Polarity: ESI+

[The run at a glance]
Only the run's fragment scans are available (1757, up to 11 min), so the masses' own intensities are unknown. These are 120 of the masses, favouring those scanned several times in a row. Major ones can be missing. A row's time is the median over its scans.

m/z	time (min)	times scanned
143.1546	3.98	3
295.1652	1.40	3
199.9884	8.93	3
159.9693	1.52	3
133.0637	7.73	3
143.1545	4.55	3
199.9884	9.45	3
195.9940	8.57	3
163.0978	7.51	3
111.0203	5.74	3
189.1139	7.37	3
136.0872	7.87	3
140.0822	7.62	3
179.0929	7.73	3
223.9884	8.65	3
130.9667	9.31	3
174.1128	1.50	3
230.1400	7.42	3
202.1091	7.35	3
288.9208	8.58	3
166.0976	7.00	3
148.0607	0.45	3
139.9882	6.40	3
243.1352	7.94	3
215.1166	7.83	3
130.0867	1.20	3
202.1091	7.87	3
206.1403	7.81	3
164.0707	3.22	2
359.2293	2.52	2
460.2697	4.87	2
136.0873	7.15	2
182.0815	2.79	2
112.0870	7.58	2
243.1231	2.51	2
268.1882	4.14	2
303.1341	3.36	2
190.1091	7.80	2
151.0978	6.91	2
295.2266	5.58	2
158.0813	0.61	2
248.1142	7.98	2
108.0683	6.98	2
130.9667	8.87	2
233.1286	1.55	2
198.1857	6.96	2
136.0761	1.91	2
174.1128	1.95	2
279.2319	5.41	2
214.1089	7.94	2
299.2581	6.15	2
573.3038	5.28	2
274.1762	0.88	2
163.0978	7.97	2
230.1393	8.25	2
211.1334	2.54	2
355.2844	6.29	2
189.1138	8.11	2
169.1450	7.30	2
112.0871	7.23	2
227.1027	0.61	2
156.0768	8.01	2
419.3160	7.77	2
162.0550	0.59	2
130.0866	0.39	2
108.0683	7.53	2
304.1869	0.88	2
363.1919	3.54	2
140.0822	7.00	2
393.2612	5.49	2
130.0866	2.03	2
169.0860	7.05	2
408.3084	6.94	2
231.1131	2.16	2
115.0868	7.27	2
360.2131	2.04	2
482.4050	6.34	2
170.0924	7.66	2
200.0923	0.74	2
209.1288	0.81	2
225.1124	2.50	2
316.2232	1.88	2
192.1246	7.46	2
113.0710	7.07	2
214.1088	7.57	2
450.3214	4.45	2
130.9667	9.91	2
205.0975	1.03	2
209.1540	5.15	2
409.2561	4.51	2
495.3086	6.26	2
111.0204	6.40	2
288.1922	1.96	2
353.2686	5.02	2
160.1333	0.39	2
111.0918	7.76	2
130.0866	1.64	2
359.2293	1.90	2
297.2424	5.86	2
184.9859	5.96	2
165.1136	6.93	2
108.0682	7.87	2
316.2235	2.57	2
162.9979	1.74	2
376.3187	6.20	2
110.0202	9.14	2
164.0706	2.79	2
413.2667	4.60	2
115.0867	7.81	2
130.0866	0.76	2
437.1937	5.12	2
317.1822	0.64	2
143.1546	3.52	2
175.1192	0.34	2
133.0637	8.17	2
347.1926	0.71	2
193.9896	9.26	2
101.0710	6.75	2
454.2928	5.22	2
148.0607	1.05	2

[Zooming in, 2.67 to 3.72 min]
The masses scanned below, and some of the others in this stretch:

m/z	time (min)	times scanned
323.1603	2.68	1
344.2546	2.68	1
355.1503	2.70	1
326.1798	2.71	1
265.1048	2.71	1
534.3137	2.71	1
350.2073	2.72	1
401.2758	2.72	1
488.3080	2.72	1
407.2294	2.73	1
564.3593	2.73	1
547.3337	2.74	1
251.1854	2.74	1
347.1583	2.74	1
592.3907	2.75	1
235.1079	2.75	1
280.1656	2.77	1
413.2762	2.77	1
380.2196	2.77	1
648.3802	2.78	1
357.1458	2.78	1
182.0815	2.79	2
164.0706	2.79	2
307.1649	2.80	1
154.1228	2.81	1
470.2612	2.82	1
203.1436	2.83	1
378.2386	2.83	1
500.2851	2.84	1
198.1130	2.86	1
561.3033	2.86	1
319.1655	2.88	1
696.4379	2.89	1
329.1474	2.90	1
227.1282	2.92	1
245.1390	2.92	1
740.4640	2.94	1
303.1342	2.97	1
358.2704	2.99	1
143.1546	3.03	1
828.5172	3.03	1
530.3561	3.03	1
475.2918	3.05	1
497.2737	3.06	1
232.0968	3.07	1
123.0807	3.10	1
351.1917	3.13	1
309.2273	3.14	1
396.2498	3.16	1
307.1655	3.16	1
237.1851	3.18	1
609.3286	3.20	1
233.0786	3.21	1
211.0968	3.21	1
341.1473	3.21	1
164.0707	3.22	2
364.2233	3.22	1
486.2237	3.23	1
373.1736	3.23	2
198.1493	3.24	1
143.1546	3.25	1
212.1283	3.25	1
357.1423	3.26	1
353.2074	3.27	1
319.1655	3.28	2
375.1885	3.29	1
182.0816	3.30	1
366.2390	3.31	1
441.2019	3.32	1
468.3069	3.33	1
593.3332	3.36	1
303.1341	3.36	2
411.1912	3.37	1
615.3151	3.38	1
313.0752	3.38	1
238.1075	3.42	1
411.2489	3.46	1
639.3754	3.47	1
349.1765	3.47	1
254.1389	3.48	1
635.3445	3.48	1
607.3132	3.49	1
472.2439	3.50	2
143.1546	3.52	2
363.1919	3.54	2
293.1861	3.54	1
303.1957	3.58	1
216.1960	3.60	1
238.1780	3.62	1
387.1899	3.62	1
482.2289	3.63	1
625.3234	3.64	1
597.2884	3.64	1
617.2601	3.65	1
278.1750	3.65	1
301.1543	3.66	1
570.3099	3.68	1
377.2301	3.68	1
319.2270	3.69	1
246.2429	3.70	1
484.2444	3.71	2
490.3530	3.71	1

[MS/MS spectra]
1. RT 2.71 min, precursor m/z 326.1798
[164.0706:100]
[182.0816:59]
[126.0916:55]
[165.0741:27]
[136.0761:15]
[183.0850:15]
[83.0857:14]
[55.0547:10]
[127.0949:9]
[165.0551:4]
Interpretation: Small ions: 136.0761 C8H10NO+, 126.0916 C7H12NO+, 83.0857 C6H11+, 55.0547 C4H7+.

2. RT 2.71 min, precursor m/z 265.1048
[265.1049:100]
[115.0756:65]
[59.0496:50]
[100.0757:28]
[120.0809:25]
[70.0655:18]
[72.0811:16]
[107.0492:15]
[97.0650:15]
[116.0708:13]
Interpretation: Small ions: 120.0809 C8H10N+, 116.0708 C5H10NO2+, 115.0756 C6H11O2+, 107.0492 C7H7O+, 100.0757 C5H10NO+, 97.0650 C6H9O+, 72.0811 C4H10N+, 70.0655 C4H8N+, 59.0496 C3H7O+.

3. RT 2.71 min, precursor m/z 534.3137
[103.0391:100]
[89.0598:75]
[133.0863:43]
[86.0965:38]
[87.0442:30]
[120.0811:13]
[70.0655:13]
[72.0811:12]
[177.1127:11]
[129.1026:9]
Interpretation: Ion formula probably C22H48NO13+. (p = 0.54).
Annotated peaks:
- 87.0442: C4H7O2+
- 89.0598: C4H9O2+
- 103.0391: C4H7O3+
- 133.0863: C6H13O3+
- 177.1127: C8H17O4+

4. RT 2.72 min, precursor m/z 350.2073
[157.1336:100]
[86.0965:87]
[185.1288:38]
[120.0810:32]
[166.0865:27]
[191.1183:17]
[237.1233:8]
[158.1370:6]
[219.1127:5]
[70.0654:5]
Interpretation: [M+H]+ of C18H27N3O4; probably Ile-Ala-Phe, CCC(C)C(N)C(=O)NC(C)C(=O)NC(Cc1ccccc1)C(=O)O or a near isomer. (p = 0.71). Class: Polypeptides.
Annotated peaks:
- 70.0654: C4H8N+
- 86.0965: C5H12N+
- 120.0810: C8H10N+
- 157.1336: C8H17N2O+
- 166.0865: C9H12NO2+
- 185.1288: C9H17N2O2+
- 191.1183: C11H15N2O+
- 219.1127: C12H15N2O2+
- 237.1233: C12H17N2O3+

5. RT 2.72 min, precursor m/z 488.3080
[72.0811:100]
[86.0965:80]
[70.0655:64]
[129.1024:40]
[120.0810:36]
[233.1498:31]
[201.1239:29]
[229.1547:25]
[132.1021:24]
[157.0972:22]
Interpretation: Ion formula probably C22H42N5O7+. (p = 0.79).
Ranked candidates for C22H41N5O7 [M+H]+:
- CC(C)CC(NC(=O)C(NC(=O)C(NC(=O)C(NC(=O)CN)C(C)C)C(C)C)C(C)O)C(=O)O (in silico) 0.11
- other 0.89
Annotated peaks:
- 70.0655: C4H8N+
- 72.0811: C4H10N+
- 86.0965: C5H12N+
- 120.0810: C8H10N+
- 129.1024: C6H13N2O+
- 132.1021: C6H14NO2+
- 157.0972: C7H13N2O2+
- 201.1239: C9H17N2O3+
- 229.1547: C11H21N2O3+
- 233.1498: C10H21N2O4+

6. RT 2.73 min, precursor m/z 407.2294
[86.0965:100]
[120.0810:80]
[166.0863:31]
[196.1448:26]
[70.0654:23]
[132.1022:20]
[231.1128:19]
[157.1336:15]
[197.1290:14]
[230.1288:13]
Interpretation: Tentatively Gln-Leu-Phe, CC(C)CC(NC(=O)C(N)CCC(N)=O)C(=O)NC(Cc1ccccc1)C(=O)O or a related isomer (C20H30N4O5, [M+H]+). (p = 0.52). Class: Polypeptides.
Ranked candidates for C20H30N4O5 [M+H]+:
- Gln-Leu-Phe, CC(C)CC(NC(=O)C(N)CCC(N)=O)C(=O)NC(Cc1ccccc1)C(=O)O 0.22
- Gln-Ile-Phe, CCC(C)C(NC(=O)C(N)CCC(N)=O)C(=O)NC(Cc1ccccc1)C(=O)O 0.07
- other 0.71
Annotated peaks:
- 70.0654: C4H8N+
- 86.0965: C5H12N+
- 120.0810: C8H10N+
- 132.1022: C6H14NO2+
- 157.1336: C8H17N2O+
- 166.0863: C9H12NO2+
- 196.1448: C10H18N3O+
- 197.1290: C10H17N2O2+
- 230.1288: C13H16N3O+
- 231.1128: C13H15N2O2+

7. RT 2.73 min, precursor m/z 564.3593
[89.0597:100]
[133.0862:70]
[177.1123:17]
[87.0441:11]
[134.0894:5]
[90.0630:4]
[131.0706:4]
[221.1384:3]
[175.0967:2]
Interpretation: [M+NH4]+, C24H50O13, OCCOCCOCCOCCOCCOCCOCCOCCOCCOCCOCCOCCO, dodecaethylene glycol [level 2]. Compound class: Organooxygen compounds.
Annotated peaks:
- 87.0441: C4H7O2+
- 89.0597: C4H9O2+ from *CCOCCO
- 131.0706: C6H11O3+
- 133.0862: C6H13O3+ from *CCOCCOCCO
- 175.0967: C8H15O4+
- 177.1123: C8H17O4+ from *CCOCCOCCOCCO
- 221.1384: C10H21O5+ from *CCOCCOCCOCCOCCO

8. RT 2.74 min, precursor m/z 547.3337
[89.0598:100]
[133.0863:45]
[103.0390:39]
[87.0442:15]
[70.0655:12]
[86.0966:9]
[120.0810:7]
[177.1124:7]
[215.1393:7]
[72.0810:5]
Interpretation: Elutes with scan 7, and together they fit one molecule, C24H50O13, as [M+NH4]+ there and [M+H]+ here. From this scan alone: Small ions: 133.0863 C6H13O3+, 120.0810 C8H10N+, 103.0390 C4H7O3+, 89.0598 C4H9O2+, 87.0442 C4H7O2+, 86.0966 C5H12N+, 70.0655 C4H8N+. Candidate ion formulas, none certain: C25H47N4O9+ 0.11.

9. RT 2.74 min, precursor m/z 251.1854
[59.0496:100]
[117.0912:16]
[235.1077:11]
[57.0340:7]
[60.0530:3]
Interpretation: [M+H]+ of C12H26O5; best candidate, uncertain: Tetrapropylene glycol, CC(O)COC(C)COC(C)COC(C)CO. (p = 0.52).
Ranked candidates for C12H26O5 [M+H]+:
- Tetrapropylene glycol, CC(O)COC(C)COC(C)COC(C)CO 0.52
- CC(O)COCC(C)OC(C)COCC(C)O 0.07
- 1-[2-[2-(2-hydroxypropoxy)propoxy]propoxy]propan-2-ol, CC(O)COCC(C)OCC(C)OCC(C)O 0.06
- 3-[3-[3-(3-hydroxypropoxy)propoxy]propoxy]propan-1-ol, OCCCOCCCOCCCOCCCO 0.04
- other 0.31
Annotated peaks:
- 57.0340: C3H5O+
- 59.0496: C3H7O+
- 117.0912: C6H13O2+

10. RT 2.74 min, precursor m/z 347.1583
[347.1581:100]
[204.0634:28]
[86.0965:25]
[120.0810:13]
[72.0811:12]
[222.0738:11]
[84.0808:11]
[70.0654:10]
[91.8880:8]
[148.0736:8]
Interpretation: Ion formula probably C16H24N2NaO5+. This ion alone may not settle the call. (p = 0.78).
Annotated peaks:
- 70.0654: C4H8N+
- 72.0811: C4H10N+
- 84.0808: C5H10N+
- 86.0965: C5H12N+
- 120.0810: C8H10N+
- 148.0736: C7H11NNaO+
- 204.0634: C9H11NNaO3+
- 222.0738: C9H13NNaO4+
- 347.1581: C16H24N2NaO5+ (precursor)

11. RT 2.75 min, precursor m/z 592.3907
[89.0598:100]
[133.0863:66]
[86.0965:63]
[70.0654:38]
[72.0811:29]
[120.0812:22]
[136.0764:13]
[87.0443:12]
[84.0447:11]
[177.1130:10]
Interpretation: Ion formula probably C26H58NO13+. (p = 0.76). Class: Organooxygen compounds. This scan alone may not settle the call.
Annotated peaks:
- 87.0443: C4H7O2+
- 89.0598: C4H9O2+
- 133.0863: C6H13O3+
- 177.1130: C8H17O4+

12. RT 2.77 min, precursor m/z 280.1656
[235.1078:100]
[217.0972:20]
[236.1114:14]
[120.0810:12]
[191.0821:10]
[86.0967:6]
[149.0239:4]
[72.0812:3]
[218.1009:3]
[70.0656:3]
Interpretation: Ion formula probably C14H22N3O3+. (p = 0.86).
Annotated peaks:
- 86.0967: C5H12N+
- 120.0810: C8H10N+
- 149.0239: C8H5O3+
- 191.0821: C10H11N2O2+ loss of C4H11NO
- 217.0972: C12H13N2O2+
- 235.1078: C12H15N2O3+ loss of C2H7N

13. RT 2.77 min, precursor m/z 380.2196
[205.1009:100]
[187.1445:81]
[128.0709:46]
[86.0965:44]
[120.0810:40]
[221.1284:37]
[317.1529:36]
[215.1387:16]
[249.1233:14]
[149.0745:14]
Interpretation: Tentatively Thr-Ile-Phe, CCC(C)C(NC(=O)C(N)C(C)O)C(=O)NC(Cc1ccccc1)C(=O)O or a related isomer (C19H29N3O5, [M+H]+). (p = 0.52).
Annotated peaks:
- 86.0965: C5H12N+
- 120.0810: C8H10N+
- 128.0709: C6H10NO2+
- 187.1445: C9H19N2O2+
- 205.1009: C16H13+
- 215.1387: C10H19N2O3+
- 221.1284: C12H17N2O2+
- 249.1233: C13H17N2O3+

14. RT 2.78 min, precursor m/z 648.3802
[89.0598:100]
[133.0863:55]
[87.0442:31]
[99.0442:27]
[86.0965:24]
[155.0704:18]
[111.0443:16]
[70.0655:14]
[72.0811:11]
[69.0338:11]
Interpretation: Ion formula probably C28H58NO15+. (p = 0.88).
Annotated peaks:
- 69.0338: C4H5O+
- 87.0442: C4H7O2+
- 89.0598: C4H9O2+
- 99.0442: C5H7O2+
- 111.0443: C6H7O2+
- 133.0863: C6H13O3+
- 155.0704: C8H11O3+

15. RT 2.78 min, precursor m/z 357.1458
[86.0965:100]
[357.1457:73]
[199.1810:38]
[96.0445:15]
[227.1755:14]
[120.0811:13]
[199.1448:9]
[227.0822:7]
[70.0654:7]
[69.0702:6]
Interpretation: Small ions: 120.0811 C8H10N+, 96.0445 C5H6NO+, 86.0965 C5H12N+, 70.0654 C4H8N+, 69.0702 C5H9+. Candidate ion formulas, none certain: C14H26N2NaO5S+ 0.43.

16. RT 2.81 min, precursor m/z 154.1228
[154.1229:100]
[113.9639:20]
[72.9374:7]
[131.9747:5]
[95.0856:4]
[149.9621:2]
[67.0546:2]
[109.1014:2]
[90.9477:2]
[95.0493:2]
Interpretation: Likely inorganic or metal-containing ion. (p = 0.80)

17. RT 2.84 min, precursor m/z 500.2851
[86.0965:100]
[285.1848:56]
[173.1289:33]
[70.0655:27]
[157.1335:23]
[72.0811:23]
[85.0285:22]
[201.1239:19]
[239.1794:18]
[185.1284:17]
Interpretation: Ion formula probably C25H42NO9+. This scan alone may not settle the call. (p = 0.78).
Annotated peaks:
- 85.0285: C4H5O2+
- 239.1794: C18H23+

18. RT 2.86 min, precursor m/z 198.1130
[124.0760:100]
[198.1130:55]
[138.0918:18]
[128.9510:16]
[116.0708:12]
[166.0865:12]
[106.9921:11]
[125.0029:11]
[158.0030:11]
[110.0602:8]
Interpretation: Ion C10H16NO3+, likely [M+H]+ of C10H15NO3; structure open. (p = 0.76).
Ranked candidates for C10H15NO3 [M+H]+:
- 2-Carbomethoxytropinone, COC(=O)C1C(=O)CC2CCC1N2C 0.08
- (4-ethyl-1-methyl-5-oxo-2H-pyrrol-2-yl) propanoate, CCC(=O)OC1C=C(CC)C(=O)N1C 0.03
- other 0.89
Annotated peaks:
- 110.0602: C6H8NO+ loss of C4H8O2
- 116.0708: C5H10NO2+ loss of C5H6O
- 124.0760: C7H10NO+ loss of C3H6O2
- 138.0918: C8H12NO+ loss of C2H4O2
- 166.0865: C9H12NO2+ loss of CH4O
- 198.1130: C10H16NO3+ (precursor)

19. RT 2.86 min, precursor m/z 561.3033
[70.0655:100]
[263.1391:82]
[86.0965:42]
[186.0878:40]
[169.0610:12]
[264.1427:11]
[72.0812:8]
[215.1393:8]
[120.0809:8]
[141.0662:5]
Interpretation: Small ions: 169.0610 C7H9N2O3+, 120.0809 C8H10N+, 86.0965 C5H12N+, 72.0812 C4H10N+, 70.0655 C4H8N+. Candidate ion formulas, none certain: C27H41N6O7+ 0.23.

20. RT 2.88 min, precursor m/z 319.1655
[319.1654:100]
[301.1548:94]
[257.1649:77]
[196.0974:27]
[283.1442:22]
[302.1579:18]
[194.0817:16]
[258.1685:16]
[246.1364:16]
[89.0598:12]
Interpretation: Ion C17H23N2O4+, likely [M+H]+ of C17H22N2O4; structure open. (p = 0.91).
Annotated peaks:
- 194.0817: C10H12NO3+
- 196.0974: C10H14NO3+
- 246.1364: C14H18N2O2+•
- 257.1649: C16H21N2O+ loss of CH2O3
- 283.1442: C17H19N2O2+ loss of 2 H2O
- 301.1548: C17H21N2O3+ loss of H2O
- 319.1654: C17H23N2O4+ (precursor)

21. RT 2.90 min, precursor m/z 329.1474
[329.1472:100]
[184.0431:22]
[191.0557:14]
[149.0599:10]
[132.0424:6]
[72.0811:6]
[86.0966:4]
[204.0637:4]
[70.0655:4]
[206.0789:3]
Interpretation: Ion C16H22N2NaO4+, likely [M+Na]+ of C16H22N2O4; structure open. This scan alone may not settle the call. (p = 0.83).
Ranked candidates for C16H22N2O4 [M+Na]+:
- inproquone, CCCOC1=C(N2CC2)C(=O)C(OCCC)=C(N2CC2)C1=O 0.33
- Diatretol, COC1(CC(C)C)NC(=O)C(O)(Cc2ccccc2)NC1=O 0.08
- other 0.59
Annotated peaks:
- 70.0655: C4H8N+
- 72.0811: C4H10N+
- 86.0966: C5H12N+
- 132.0424: C6H7NNaO+
- 149.0599: C9H9O2+
- 191.0557: C8H10NNaO3+•
- 204.0637: C9H11NNaO3+
- 206.0789: C9H13NNaO3+
- 329.1472: C16H22N2NaO4+ (precursor)

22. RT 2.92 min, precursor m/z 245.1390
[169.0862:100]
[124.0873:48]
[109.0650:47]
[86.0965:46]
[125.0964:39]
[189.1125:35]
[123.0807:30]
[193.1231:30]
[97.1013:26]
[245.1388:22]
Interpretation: Small ions: 125.0964 C8H13O+, 124.0873 C6H10N3+, 123.0807 C8H11O+, 109.0650 C7H9O+, 97.1013 C7H13+, 86.0965 C5H12N+.

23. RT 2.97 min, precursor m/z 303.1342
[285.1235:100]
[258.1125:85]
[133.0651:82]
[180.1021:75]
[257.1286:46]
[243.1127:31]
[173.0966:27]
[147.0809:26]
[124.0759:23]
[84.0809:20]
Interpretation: The ion is C16H19N2O4+. (p = 0.93).
Annotated peaks:
- 84.0809: C5H10N+
- 124.0759: C7H10NO+
- 133.0651: C9H9O+
- 147.0809: C10H11O+
- 173.0966: C12H13O+
- 180.1021: C10H14NO2+
- 243.1127: C14H15N2O2+ loss of C2H4O2
- 257.1286: C15H17N2O2+ loss of CH2O2
- 258.1125: C15H16NO3+ loss of CH3NO
- 285.1235: C16H17N2O3+ loss of H2O

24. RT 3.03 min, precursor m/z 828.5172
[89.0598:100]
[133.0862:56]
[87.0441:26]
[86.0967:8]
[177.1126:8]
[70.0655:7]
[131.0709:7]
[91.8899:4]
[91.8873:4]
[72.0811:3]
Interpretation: [M+NH4]+ of C36H74O19; best candidate, uncertain: OCCOCCOCCOCCOCCOCCOCCOCCOCCOCCOCCOCCOCCOCCOCCOCCOCCOCCO. (p = 0.68). Class: Organooxygen compounds.
Ranked candidates for C36H74O19 [M+NH4]+:
- OCCOCCOCCOCCOCCOCCOCCOCCOCCOCCOCCOCCOCCOCCOCCOCCOCCOCCO 0.68
- other 0.32
Annotated peaks:
- 87.0441: C4H7O2+
- 89.0598: C4H9O2+
- 131.0709: C6H11O3+
- 133.0862: C6H13O3+
- 177.1126: C8H17O4+

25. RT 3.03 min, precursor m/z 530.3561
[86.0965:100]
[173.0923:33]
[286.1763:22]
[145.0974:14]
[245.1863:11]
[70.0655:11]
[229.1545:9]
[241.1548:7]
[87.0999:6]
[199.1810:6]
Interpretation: Small ions: 173.0923 C7H13N2O3+, 145.0974 C6H13N2O2+, 86.0965 C5H12N+, 70.0655 C4H8N+.

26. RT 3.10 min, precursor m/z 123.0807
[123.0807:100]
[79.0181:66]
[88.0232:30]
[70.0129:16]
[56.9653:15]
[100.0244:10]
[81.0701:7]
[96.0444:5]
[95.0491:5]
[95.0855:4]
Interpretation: Ion C8H11O+, likely [M+H]+ of C8H10O; structure open. (p = 0.98).
Annotated peaks:
- 79.0181: C5H3O+ loss of C3H8
- 81.0701: C6H9+ loss of C2H2O
- 95.0491: C6H7O+ loss of C2H4
- 95.0855: C7H11+ loss of CO
- 123.0807: C8H11O+ (precursor)

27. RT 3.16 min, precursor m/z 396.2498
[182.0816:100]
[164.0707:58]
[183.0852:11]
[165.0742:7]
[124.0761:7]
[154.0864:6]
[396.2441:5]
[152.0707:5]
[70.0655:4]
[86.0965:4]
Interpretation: Candidate ion formulas, none certain: C20H34N3O5+ 0.54. If right, neutral C20H33N3O5, [M+H]+. If C20H34N3O5+: assigned ions: 182.0816 C9H12NO3+, 164.0707 C9H10NO2+, 154.0864 C8H12NO2+, 152.0707 C8H10NO2+, 124.0761 C7H10NO+, 86.0965 C5H12N+, 70.0655 C4H8N+.

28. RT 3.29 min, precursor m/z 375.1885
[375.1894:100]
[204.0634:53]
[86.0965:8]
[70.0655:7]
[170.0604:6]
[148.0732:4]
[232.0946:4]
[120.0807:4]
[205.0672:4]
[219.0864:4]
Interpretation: Ion formula probably C18H28N2NaO5+. (p = 0.52).
Annotated peaks:
- 70.0655: C4H8N+
- 86.0965: C5H12N+
- 120.0807: C8H10N+
- 148.0732: C7H11NNaO+
- 170.0604: C11H8NO+
- 204.0634: C9H11NNaO3+
- 232.0946: C11H15NNaO3+
- 375.1894: C18H28N2NaO5+ (precursor)

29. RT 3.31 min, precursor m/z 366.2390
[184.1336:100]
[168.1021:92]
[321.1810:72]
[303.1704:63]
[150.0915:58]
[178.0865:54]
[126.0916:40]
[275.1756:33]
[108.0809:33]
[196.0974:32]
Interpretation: Precursor loses C2H7N to 321.1810, C3H9NO2 to 275.1756. Candidate ion formulas, none certain: C19H32N3O4+ 0.71. If right, neutral C19H31N3O4, [M+H]+. If C19H32N3O4+: assigned product ions: 321.1810 C17H25N2O4+, 303.1704 C17H23N2O3+, 275.1756 C16H23N2O2+, 196.0974 C10H14NO3+, 184.1336 C10H18NO2+, 178.0865 C10H12NO2+, 168.1021 C9H14NO2+, 150.0915 C9H12NO+, 126.0916 C7H12NO+, 108.0809 C7H10N+.

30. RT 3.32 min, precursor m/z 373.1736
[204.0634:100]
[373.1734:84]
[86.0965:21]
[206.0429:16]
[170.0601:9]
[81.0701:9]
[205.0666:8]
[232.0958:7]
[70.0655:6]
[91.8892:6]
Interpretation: Small ions: 86.0965 C5H12N+, 81.0701 C6H9+, 70.0655 C4H8N+.

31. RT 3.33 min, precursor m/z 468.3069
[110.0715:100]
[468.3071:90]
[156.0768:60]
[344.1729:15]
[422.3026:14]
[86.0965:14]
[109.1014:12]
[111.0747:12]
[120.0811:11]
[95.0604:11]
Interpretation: Ion formula probably C24H42N3O6+. (p = 0.84).
Ranked candidates for C24H41N3O6 [M+H]+:
- CCCCCCCCC1OOC(CCCCCCCC(=O)NC(Cc2cnc[nH]2)C(=O)O)O1 (in silico) 0.11
- other 0.89
Annotated peaks:
- 86.0965: C5H12N+
- 95.0604: C5H7N2+
- 109.1014: C8H13+
- 110.0715: C5H8N3+
- 120.0811: C8H10N+
- 156.0768: C6H10N3O2+
- 422.3026: C23H40N3O4+ loss of CH2O2
- 468.3071: C24H42N3O6+ (precursor)

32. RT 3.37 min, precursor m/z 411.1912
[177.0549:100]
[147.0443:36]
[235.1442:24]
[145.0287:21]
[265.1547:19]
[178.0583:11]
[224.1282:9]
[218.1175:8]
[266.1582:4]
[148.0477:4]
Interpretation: [M+H]+ of C23H26N2O5, probably COc1cc(C=CC(=O)NCCCCNC(=O)C=Cc2ccc(O)cc2)ccc1O. (p = 0.71). Class: Cinnamic acids and derivatives.
Ranked candidates for C23H26N2O5 [M+H]+:
- COc1cc(C=CC(=O)NCCCCNC(=O)C=Cc2ccc(O)cc2)ccc1O 0.71
- Coumaroyl feruloylputrescine, COc1cc(C=CC(=O)N(CCCCN)C(=O)C=Cc2ccc(O)cc2)ccc1O 0.04
- other 0.25
Annotated peaks:
- 145.0287: C9H5O2+
- 147.0443: C9H7O2+ coumaroyl acylium
- 177.0549: C10H9O3+ feruloyl acylium
- 218.1175: C13H16NO2+ from *CCCCNC(=O)C=Cc1ccc(O)cc1
- 224.1282: C12H18NO3+
- 235.1442: C13H19N2O2+ from *NCCCCNC(=O)C=Cc1ccc(O)cc1
- 265.1547: C14H21N2O3+

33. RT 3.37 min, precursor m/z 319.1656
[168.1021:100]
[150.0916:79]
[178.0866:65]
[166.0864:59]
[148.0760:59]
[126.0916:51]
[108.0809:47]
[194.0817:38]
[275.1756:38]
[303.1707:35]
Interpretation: Ion C17H23N2O4+, likely [M+H]+ of C17H22N2O4; structure open. (p = 0.81).
Annotated peaks:
- 108.0809: C7H10N+
- 126.0916: C7H12NO+
- 148.0760: C9H10NO+
- 150.0916: C9H12NO+
- 166.0864: C9H12NO2+
- 168.1021: C9H14NO2+
- 178.0866: C10H12NO2+
- 194.0817: C10H12NO3+
- 275.1756: C16H23N2O2+ loss of CO2

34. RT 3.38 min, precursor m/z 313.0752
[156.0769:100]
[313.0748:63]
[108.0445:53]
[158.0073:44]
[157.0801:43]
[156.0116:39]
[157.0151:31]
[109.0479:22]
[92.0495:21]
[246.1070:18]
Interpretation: Small ions: 156.0769 C6H10N3O2+, 108.0445 C6H6NO+, 92.0495 C6H6N+. Candidate ion formulas, none certain: C9H14N4NaO7+ 0.47.

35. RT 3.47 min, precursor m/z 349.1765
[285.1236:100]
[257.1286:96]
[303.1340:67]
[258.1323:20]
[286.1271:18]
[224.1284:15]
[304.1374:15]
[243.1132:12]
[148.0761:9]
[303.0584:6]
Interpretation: Ion C18H25N2O5+, likely [M+H]+ of C18H24N2O5; structure open. (p = 0.70).
Annotated peaks:
- 148.0761: C9H10NO+
- 224.1284: C12H18NO3+
- 243.1132: C14H15N2O2+
- 257.1286: C15H17N2O2+ loss of C3H8O3
- 285.1236: C16H17N2O3+
- 303.1340: C16H19N2O4+ loss of C2H6O

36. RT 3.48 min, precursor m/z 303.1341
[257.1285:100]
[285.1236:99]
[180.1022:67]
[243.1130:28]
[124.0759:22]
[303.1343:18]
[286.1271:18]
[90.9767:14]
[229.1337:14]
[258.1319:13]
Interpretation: The ion is C16H19N2O4+. (p = 1.00).
Annotated peaks:
- 124.0759: C7H10NO+
- 180.1022: C10H14NO2+
- 229.1337: C14H17N2O+ loss of C2H2O3
- 243.1130: C14H15N2O2+ loss of C2H4O2
- 257.1285: C15H17N2O2+ loss of CH2O2
- 285.1236: C16H17N2O3+ loss of H2O
- 303.1343: C16H19N2O4+ (precursor)

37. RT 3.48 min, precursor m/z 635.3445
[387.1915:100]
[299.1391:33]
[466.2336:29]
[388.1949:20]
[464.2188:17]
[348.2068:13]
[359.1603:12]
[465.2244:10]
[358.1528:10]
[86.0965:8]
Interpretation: Small ions: 86.0965 C5H12N+.

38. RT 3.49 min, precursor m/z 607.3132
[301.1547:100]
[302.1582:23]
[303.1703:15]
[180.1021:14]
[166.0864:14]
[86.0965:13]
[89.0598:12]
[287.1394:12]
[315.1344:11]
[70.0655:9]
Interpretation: Ion C33H43N4O7+, likely [M+H]+ of C33H42N4O7; structure open. (p = 0.94).
Annotated peaks:
- 70.0655: C4H8N+
- 86.0965: C5H12N+
- 166.0864: C9H12NO2+
- 180.1021: C10H14NO2+
- 287.1394: C16H19N2O3+
- 301.1547: C17H21N2O3+
- 303.1703: C17H23N2O3+
- 315.1344: C17H19N2O4+

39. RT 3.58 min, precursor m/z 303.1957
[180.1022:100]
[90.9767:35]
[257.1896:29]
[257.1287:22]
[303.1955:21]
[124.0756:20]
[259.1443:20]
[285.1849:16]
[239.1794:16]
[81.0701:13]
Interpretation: Ion formula probably C19H27O3+. This scan alone may not settle the call. Some main peaks are unassigned, so the spectrum may be mixed.

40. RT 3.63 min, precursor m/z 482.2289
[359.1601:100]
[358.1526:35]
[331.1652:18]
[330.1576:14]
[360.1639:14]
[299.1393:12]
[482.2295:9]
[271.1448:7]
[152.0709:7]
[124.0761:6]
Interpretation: Ion C26H32N3O6+, likely [M+H]+ of C26H31N3O6; structure open. (p = 0.77). Class: Tetrapyrroles and derivatives.
Annotated peaks:
- 124.0761: C7H10NO+
- 152.0709: C8H10NO2+
- 271.1448: C16H19N2O2+
- 299.1393: C17H19N2O3+
- 330.1576: C18H22N2O4+•
- 331.1652: C18H23N2O4+
- 358.1526: C19H22N2O5+•
- 359.1601: C19H23N2O5+
- 482.2295: C26H32N3O6+ (precursor)

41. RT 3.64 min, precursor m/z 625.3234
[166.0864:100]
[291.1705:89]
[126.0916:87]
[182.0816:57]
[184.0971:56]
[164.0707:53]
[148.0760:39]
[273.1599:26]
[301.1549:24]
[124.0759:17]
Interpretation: Ion formula probably C33H45N4O8+. (p = 0.74).
Annotated peaks:
- 124.0759: C7H10NO+
- 126.0916: C7H12NO+
- 148.0760: C9H10NO+
- 164.0707: C9H10NO2+
- 166.0864: C9H12NO2+
- 182.0816: C9H12NO3+
- 184.0971: C9H14NO3+
- 273.1599: C16H21N2O2+
- 291.1705: C16H23N2O3+
- 301.1549: C17H21N2O3+

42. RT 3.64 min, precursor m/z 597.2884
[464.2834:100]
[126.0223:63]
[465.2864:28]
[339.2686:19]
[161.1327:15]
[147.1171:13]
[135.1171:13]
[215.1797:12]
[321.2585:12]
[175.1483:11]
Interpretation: The ion is C26H49N2O9S2+. (p = 0.99). Class: Steroids and steroid derivatives.
Annotated peaks:
- 126.0223: C2H8NO3S+
- 135.1171: C10H15+
- 147.1171: C11H15+
- 161.1327: C12H17+
- 175.1483: C13H19+
- 215.1797: C16H23+
- 339.2686: C24H35O+

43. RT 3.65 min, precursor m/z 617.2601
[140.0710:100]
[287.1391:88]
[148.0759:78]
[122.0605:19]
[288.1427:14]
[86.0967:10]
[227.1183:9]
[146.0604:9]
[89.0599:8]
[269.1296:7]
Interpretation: Ion formula probably C33H37N4O8+. (p = 0.54).
Annotated peaks:
- 86.0967: C5H12N+
- 122.0605: C7H8NO+
- 140.0710: C7H10NO2+
- 146.0604: C9H8NO+
- 148.0759: C9H10NO+
- 227.1183: C14H15N2O+
- 269.1296: C16H17N2O2+
- 287.1391: C16H19N2O3+

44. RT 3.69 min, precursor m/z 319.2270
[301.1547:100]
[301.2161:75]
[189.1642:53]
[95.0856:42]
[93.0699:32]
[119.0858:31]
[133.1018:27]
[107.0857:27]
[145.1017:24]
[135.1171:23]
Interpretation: The ion is C20H31O3+. (p = 0.99).
Annotated peaks:
- 93.0699: C7H9+
- 95.0856: C7H11+
- 107.0857: C8H11+
- 119.0858: C9H11+
- 133.1018: C10H13+
- 135.1171: C10H15+
- 145.1017: C11H13+
- 189.1642: C14H21+
- 301.2161: C20H29O2+ loss of H2O

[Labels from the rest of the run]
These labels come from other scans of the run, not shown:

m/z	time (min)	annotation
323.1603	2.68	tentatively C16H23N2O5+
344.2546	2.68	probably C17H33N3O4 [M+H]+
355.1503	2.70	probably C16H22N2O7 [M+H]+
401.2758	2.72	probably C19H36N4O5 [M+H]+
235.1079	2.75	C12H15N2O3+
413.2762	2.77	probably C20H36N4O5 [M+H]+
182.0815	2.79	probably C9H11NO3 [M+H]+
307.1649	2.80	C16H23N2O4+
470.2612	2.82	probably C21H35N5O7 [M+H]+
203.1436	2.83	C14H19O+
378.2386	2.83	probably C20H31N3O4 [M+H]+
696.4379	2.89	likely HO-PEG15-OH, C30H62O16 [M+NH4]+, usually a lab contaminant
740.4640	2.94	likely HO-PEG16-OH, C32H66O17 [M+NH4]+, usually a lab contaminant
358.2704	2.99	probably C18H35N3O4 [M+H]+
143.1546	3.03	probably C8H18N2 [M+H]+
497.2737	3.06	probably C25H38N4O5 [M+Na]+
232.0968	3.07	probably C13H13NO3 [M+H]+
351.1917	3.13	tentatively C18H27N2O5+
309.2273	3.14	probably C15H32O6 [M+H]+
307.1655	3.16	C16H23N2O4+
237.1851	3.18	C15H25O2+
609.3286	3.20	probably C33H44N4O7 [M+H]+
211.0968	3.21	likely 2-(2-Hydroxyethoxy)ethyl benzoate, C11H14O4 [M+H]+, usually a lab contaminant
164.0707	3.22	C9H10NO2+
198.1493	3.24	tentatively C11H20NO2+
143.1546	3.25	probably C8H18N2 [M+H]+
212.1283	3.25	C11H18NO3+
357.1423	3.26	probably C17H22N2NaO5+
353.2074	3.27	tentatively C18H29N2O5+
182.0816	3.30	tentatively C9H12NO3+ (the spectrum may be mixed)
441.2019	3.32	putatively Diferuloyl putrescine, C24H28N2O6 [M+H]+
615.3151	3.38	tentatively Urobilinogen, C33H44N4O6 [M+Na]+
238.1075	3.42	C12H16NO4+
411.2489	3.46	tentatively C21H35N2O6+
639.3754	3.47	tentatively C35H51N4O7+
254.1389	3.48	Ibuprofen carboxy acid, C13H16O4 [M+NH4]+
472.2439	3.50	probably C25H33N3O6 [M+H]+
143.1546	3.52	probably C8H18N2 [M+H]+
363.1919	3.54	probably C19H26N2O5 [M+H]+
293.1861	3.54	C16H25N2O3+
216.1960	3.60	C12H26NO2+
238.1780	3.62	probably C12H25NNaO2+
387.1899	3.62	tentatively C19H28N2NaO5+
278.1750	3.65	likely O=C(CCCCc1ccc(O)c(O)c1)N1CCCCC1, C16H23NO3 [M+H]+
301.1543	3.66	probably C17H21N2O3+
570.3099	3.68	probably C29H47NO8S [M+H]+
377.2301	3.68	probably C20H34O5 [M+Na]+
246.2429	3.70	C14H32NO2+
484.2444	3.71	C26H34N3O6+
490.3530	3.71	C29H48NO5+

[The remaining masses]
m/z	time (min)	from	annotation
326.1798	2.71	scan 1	unknown
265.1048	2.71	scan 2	unknown
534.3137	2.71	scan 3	tentatively C22H48NO13+
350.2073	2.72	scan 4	likely Ile-Ala-Phe or an isomer, C18H27N3O4 [M+H]+
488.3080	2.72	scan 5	tentatively C22H42N5O7+
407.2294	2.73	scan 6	tentatively Gln-Leu-Phe or an isomer, C20H30N4O5 [M+H]+
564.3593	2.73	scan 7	putatively dodecaethylene glycol, C24H50O13 [M+NH4]+, usually a lab contaminant
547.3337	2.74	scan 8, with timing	probably [M+H]+ of the molecule that gives 564.3593 (putatively dodecaethylene glycol), usually a lab contaminant
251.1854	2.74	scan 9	tentatively Tetrapropylene glycol, C12H26O5 [M+H]+, usually a lab contaminant
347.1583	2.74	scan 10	tentatively C16H24N2NaO5+
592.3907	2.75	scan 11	tentatively C26H58NO13+
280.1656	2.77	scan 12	tentatively C14H22N3O3+
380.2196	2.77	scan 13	tentatively Thr-Ile-Phe or an isomer, C19H29N3O5 [M+H]+
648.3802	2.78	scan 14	tentatively C28H58NO15+
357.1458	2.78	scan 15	unknown
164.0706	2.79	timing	probably [M+H-H2O]+ of the molecule that gives 182.0815 (C9H11NO3)
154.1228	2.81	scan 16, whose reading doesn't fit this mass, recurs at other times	unknown (perhaps background, or a peak's tail)
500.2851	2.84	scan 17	tentatively C25H42NO9+
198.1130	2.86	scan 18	probably C10H15NO3 [M+H]+
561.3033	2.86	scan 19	unknown
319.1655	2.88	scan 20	probably C17H22N2O4 [M+H]+
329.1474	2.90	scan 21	probably C16H22N2O4 [M+Na]+
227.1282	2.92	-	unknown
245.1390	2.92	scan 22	unknown
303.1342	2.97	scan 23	C16H19N2O4+
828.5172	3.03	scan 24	tentatively OCCOCCOCCOCCOCCOCCOCCOCCOCCOCCOCCOCCOCCOCCOCCOCCOCCOCCO, C36H74O19 [M+NH4]+, usually a lab contaminant
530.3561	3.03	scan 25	unknown
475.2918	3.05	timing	probably [M+H]+ of the molecule that gives 497.2737 (C25H38N4O5)
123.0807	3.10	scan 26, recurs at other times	probably C8H10O [M+H]+ (perhaps background, or a peak's tail)
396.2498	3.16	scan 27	unknown
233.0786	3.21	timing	probably [M+Na]+ of the molecule that gives 211.0968 (likely 2-(2-Hydroxyethoxy)ethyl benzoate), usually a lab contaminant
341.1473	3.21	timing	probably [M+Na]+ of the molecule that gives 319.1655 (C17H22N2O4)
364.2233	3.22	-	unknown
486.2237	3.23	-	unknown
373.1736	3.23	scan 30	unknown
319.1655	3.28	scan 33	probably C17H22N2O4 [M+H]+
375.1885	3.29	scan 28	tentatively C18H28N2NaO5+
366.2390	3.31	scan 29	unknown
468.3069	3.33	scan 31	tentatively C24H42N3O6+
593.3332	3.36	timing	probably [M+H]+ of the molecule that gives 615.3151 (tentatively Urobilinogen)
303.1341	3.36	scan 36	C16H19N2O4+
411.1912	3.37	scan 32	likely COc1cc(C=CC(=O)NCCCCNC(=O)C=Cc2ccc(O)cc2)ccc1O, C23H26N2O5 [M+H]+
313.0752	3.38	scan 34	unknown
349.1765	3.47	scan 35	probably C18H24N2O5 [M+H]+
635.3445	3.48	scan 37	unknown
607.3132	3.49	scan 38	probably C33H42N4O7 [M+H]+
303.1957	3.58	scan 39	tentatively C19H27O3+ (the spectrum may be mixed)
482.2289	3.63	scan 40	probably C26H31N3O6 [M+H]+
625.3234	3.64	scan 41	tentatively C33H45N4O8+
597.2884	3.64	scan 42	C26H49N2O9S2+
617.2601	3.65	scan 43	tentatively C33H37N4O8+
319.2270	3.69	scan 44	C20H31O3+

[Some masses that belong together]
- At 2.73 min, 2 masses probably come from one molecule, putatively dodecaethylene glycol (C24H50O13), usually a lab contaminant: 564.3593 [M+NH4]+ and 547.3337 [M+H]+.
- At 2.79 min, 2 masses probably come from one molecule, C9H11NO3: 182.0815 [M+H]+ and 164.0706 [M+H-H2O]+.
- At 3.06 min, 2 masses probably come from one molecule, C25H38N4O5: 497.2737 [M+Na]+ and 475.2918 [M+H]+.
- At 3.21 min, 2 masses probably come from one molecule, likely 2-(2-Hydroxyethoxy)ethyl benzoate (C11H14O4), usually a lab contaminant: 211.0968 [M+H]+ and 233.0786 [M+Na]+.
- At 3.28 min, 2 masses probably come from one molecule, C17H22N2O4: 319.1655 [M+H]+ and 341.1473 [M+Na]+.
- At 3.38 min, 2 masses probably come from one molecule, tentatively Urobilinogen (C33H44N4O6): 615.3151 [M+Na]+ and 593.3332 [M+H]+.